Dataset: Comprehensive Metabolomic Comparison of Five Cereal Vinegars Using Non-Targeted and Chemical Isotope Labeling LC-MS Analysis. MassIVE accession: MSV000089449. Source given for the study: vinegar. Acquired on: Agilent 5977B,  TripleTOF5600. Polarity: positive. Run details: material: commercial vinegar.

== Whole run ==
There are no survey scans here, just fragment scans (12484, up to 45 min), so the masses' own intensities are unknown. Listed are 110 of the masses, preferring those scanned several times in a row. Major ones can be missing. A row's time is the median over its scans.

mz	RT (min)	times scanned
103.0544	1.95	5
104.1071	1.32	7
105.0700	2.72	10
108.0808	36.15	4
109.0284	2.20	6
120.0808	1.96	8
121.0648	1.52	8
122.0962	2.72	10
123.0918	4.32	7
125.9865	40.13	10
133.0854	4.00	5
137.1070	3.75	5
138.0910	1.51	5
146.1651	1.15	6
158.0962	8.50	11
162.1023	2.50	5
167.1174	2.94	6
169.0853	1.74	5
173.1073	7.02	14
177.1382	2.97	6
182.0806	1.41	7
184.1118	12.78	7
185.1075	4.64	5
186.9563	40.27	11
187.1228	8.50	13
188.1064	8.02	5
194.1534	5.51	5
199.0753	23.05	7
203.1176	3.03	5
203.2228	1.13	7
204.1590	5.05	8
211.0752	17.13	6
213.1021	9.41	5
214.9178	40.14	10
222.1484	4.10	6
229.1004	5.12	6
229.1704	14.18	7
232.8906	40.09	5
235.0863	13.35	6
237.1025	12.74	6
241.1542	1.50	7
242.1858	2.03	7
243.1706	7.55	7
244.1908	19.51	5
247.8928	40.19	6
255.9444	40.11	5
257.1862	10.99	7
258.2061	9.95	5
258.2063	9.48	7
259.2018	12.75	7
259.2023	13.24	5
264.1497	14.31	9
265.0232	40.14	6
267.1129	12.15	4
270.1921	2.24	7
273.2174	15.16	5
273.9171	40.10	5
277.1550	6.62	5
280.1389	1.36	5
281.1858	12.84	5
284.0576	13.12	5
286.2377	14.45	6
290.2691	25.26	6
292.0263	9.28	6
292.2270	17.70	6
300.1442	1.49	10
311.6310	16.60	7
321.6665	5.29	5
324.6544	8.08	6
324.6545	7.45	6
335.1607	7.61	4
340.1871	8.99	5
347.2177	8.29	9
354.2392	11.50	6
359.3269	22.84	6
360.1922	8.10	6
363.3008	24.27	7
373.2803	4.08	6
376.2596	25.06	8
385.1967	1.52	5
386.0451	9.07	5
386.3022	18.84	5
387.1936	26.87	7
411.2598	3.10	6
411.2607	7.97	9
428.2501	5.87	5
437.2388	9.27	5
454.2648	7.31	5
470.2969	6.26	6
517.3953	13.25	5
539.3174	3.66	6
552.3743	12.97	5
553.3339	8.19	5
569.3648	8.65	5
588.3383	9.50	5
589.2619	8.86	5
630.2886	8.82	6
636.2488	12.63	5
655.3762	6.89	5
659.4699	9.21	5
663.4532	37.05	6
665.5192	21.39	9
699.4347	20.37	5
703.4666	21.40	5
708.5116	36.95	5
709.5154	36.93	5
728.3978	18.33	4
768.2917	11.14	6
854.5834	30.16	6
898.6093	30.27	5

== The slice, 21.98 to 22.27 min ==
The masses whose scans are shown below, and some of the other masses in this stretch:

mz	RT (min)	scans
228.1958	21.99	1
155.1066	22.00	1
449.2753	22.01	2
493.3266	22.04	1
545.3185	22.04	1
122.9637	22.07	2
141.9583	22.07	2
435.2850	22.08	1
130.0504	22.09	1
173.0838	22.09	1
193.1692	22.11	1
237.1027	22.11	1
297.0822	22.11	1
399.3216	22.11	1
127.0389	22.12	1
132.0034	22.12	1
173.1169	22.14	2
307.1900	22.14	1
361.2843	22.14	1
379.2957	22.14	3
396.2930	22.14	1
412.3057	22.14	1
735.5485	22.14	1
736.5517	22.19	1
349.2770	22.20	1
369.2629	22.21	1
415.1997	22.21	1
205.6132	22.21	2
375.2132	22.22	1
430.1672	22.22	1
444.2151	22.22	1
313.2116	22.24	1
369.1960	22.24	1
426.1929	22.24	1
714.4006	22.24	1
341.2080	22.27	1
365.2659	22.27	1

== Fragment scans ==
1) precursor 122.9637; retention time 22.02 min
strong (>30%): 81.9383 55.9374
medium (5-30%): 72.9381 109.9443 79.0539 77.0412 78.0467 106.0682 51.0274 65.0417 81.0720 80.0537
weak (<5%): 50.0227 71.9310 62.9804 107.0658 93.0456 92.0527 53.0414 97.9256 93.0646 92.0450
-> Reads as inorganic or metal-containing ion. Estimated probability 0.80.

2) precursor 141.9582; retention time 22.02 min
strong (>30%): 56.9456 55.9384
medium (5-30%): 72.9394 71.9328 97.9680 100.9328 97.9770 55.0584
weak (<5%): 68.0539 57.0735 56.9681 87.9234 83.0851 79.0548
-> Reads as inorganic or metal-containing ion. Estimated probability 0.80.

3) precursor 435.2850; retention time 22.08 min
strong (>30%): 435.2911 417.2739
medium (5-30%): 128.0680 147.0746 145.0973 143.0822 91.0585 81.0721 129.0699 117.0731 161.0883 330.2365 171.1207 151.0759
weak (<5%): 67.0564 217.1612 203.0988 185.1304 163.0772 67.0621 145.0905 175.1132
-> Mass differences fit H2O to 417.2739.

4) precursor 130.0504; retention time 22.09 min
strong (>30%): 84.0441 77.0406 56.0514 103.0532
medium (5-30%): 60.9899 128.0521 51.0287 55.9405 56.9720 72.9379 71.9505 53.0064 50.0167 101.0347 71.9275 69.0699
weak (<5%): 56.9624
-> Composition C5H8NO3+; not identified further. Some main peaks are unassigned, so the spectrum may be mixed.

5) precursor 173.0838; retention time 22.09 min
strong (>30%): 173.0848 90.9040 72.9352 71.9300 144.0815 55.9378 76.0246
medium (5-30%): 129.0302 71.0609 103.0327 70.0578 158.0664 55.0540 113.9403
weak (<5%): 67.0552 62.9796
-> Low-mass fragments fit 144.0815 C10H10N+, 71.0609 C3H7N2+, 67.0552 C5H7+, 55.0540 C4H7+.

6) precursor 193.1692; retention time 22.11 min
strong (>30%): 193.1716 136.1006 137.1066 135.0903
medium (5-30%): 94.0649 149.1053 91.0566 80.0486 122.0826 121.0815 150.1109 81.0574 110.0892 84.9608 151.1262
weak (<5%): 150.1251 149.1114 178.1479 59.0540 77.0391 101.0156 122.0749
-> Best ion formula, uncertain: C12H21N2+. This spectrum alone may not be enough to confirm it. Estimated probability 0.76.
Chance of each structure for C12H20N2 [M+H]+:
Pyrazine, trimethyl(3-methylbutyl)-, Cc1nc(C)c(CCC(C)C)nc1C, p=35%
2,3,5-Trimethyl-6-(2-methylbutyl)pyrazine, CCC(C)Cc1nc(C)c(C)nc1C, p=11%
something else, p=54%
Peaks:
m/z 193.1716 C12H21N2+ precursor
m/z 137.1066 C8H13N2+
m/z 136.1006 C8H12N2+•
m/z 94.0649 C6H8N+
m/z 80.0486 C5H6N+
m/z 77.0391 C6H5+

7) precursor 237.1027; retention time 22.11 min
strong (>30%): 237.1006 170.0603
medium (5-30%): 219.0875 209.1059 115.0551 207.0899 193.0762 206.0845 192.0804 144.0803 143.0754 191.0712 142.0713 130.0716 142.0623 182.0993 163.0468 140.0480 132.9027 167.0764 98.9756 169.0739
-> Mass differences fit CH3NO to 192.0804. Low-mass fragments fit 115.0551 C9H7+.

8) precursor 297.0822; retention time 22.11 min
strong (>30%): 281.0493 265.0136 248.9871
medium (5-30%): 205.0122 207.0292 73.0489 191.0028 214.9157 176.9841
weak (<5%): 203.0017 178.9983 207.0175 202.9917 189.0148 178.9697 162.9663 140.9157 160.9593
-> Reads as siloxane background ion. Estimated probability 0.95.

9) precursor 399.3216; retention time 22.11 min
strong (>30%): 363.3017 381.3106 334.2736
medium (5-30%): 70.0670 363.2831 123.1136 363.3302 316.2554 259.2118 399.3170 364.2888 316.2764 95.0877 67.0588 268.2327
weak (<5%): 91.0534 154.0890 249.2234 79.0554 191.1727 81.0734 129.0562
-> Mass differences fit H2O to 381.3106, 2 H2O to 363.3017. Candidate ion formulas, none certain: C22H43N2O4+, score 0.94. The first would be C22H42N2O4 as [M+H]+. If C22H43N2O4+: assigned product ions: 381.3106 C22H41N2O3+, 363.3017 C22H39N2O2+, 334.2736 C21H36NO2+, 91.0534 C7H7+, 79.0554 C6H7+.

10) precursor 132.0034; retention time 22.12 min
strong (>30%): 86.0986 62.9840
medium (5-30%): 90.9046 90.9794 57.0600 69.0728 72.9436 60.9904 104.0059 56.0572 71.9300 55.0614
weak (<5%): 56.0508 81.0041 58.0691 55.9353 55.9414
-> Reads as inorganic or metal-containing ion. This scan alone may not settle the call. Estimated probability 0.78.

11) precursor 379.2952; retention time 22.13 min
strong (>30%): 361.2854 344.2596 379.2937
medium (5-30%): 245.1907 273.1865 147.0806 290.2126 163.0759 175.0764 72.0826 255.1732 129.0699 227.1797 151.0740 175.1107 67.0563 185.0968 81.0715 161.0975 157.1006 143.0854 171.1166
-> Composition C22H39N2O3+; not identified further. Estimated probability 0.99.
Peaks:
m/z 379.2937 C22H39N2O3+ precursor
m/z 361.2854 C22H37N2O2+
m/z 344.2596 C22H34NO2+
m/z 290.2126 C18H28NO2+
m/z 245.1907 C17H25O+
m/z 185.0968 C13H13O+
m/z 175.1107 C12H15O+
m/z 175.0764 C11H11O2+
m/z 171.1166 C13H15+
m/z 163.0759 C10H11O2+
m/z 157.1006 C12H13+
m/z 147.0806 C10H11O+
m/z 143.0854 C11H11+
m/z 129.0699 C10H9+

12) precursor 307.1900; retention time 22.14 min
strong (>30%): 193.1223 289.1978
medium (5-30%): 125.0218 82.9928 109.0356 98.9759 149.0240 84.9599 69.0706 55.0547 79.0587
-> Best ion formula, uncertain: C18H27O4+. Estimated probability 0.86.
Chance of each structure for C18H26O4 [M+H]+:
Dipentyl phthalate, CCCCCOC(=O)c1ccccc1C(=O)OCCCCC, p=13%
COC(=O)C=C(C)CCc1c(C)c(OC)c(C)c(C)c1OC, p=4%
CC(C)C(CC(=O)O)OC(=O)C12CC3CC4CC(C1)C(C3)C42, p=3%
something else, p=80%
Peaks:
m/z 193.1223 C12H17O2+
m/z 149.0240 C8H5O3+
m/z 69.0706 C5H9+
m/z 55.0547 C4H7+

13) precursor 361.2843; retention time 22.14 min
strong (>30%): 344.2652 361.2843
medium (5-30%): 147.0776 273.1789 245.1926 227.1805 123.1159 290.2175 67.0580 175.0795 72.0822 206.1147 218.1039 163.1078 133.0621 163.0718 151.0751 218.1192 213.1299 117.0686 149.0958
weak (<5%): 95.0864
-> Best ion formula, uncertain: C22H37N2O2+. Another ion of the same compound would help confirm this. Some main peaks are unassigned, so the spectrum may be mixed.

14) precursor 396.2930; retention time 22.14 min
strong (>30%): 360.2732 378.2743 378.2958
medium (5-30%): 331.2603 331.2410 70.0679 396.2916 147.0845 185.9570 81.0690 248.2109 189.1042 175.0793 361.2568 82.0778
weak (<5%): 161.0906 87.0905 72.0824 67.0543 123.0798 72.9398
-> Best ion formula, uncertain: C22H39N2O4+. What was isolated is the M+1 isotope of that ion.

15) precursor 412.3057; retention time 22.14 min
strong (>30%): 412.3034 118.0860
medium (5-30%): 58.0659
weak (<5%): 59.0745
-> Best ion formula, uncertain: C23H42NO5+. Estimated probability 0.83. Class: Carboxylic acids and derivatives.
Peaks:
m/z 412.3034 C23H42NO5+ precursor
m/z 118.0860 C5H12NO2+
m/z 58.0659 C3H8N+

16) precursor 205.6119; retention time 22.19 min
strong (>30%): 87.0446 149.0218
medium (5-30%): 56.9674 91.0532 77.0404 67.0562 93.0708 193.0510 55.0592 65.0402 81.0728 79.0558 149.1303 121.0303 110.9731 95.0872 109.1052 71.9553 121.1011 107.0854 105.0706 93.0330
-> No annotation.

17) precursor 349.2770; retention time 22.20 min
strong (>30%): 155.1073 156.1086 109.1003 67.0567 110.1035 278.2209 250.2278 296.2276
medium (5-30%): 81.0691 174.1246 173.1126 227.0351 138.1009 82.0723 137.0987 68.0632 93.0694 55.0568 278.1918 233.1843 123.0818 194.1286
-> Low-mass fragments fit 155.1073 C9H15O2+.

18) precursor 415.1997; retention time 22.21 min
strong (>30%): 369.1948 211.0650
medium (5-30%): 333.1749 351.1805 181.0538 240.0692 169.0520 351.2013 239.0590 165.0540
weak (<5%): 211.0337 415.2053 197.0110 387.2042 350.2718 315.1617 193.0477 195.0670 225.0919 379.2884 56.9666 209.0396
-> Mass differences fit CH2O2 to 369.1948. Candidate ion formulas, none certain: C18H31N4O5S+, score 0.14.

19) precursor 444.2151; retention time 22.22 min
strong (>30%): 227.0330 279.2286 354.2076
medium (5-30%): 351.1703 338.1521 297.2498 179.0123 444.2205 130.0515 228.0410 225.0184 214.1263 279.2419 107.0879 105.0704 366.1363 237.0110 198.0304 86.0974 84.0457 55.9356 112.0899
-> Low-mass fragments fit 105.0704 C8H9+, 86.0974 C5H12N+. Candidate ion formulas, none certain: C20H34N3O6S+, score 0.10.

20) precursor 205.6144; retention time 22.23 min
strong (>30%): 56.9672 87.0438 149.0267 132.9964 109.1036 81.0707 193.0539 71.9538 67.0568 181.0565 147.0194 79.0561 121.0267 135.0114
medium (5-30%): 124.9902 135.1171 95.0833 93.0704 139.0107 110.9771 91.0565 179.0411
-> Unassigned.

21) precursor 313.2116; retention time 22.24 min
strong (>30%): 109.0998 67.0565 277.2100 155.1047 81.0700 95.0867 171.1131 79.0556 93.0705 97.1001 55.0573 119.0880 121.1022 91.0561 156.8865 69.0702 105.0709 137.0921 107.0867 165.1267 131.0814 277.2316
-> Best ion formula, uncertain: C16H29N2O4+. Estimated probability 0.57.
Peaks:
m/z 171.1131 C8H15N2O2+
m/z 165.1267 C11H17O+
m/z 137.0921 C4H13N2O3+
m/z 131.0814 C5H11N2O2+
m/z 121.1022 C9H13+
m/z 107.0867 C8H11+
m/z 105.0709 C8H9+
m/z 97.1001 C7H13+
m/z 95.0867 C7H11+
m/z 93.0705 C7H9+
m/z 81.0700 C6H9+
m/z 69.0702 C5H9+

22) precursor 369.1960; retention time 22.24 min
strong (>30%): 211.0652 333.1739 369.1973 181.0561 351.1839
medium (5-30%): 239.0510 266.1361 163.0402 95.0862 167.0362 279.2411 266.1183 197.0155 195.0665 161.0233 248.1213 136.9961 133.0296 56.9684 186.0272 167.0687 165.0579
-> Mass differences fit H2O to 351.1839, 2 H2O to 333.1739. Low-mass fragments fit 95.0862 C7H11+.

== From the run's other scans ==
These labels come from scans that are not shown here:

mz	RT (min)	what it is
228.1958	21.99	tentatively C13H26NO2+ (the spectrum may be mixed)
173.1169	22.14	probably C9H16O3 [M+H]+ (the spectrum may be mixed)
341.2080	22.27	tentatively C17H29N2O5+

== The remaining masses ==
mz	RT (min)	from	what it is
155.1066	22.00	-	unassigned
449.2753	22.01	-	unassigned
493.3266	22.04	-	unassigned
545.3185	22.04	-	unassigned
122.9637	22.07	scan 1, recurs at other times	probably an inorganic or metal-containing ion (perhaps background, or a peak's tail)
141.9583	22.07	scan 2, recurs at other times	probably an inorganic or metal-containing ion (perhaps background, or a peak's tail)
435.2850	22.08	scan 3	unassigned
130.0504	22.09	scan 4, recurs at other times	probably C5H8NO3+ (the spectrum may be mixed) (perhaps background, or a peak's tail)
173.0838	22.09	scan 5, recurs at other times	unassigned (perhaps background, or a peak's tail)
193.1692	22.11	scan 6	tentatively C12H21N2+
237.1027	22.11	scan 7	unassigned
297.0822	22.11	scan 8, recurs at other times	probably a siloxane background ion (perhaps background, or a peak's tail)
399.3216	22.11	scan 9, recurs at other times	unassigned (perhaps background, or a peak's tail)
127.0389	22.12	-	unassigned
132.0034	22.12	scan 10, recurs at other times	probably an inorganic or metal-containing ion (perhaps background, or a peak's tail)
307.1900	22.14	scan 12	tentatively C18H27O4+
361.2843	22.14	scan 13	tentatively C22H37N2O2+ (the spectrum may be mixed)
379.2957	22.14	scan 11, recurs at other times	C22H39N2O3+ (perhaps background, or a peak's tail)
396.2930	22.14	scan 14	perhaps an isotope peak of C22H39N2O4+
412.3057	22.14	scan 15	tentatively C23H42NO5+
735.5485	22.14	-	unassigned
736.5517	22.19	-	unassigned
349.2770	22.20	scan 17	unassigned
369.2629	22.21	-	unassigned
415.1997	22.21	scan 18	unassigned
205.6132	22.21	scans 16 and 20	unassigned
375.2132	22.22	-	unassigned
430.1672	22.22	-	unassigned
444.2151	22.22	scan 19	unassigned
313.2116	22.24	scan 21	tentatively C16H29N2O4+
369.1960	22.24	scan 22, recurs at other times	unassigned (perhaps background, or a peak's tail)
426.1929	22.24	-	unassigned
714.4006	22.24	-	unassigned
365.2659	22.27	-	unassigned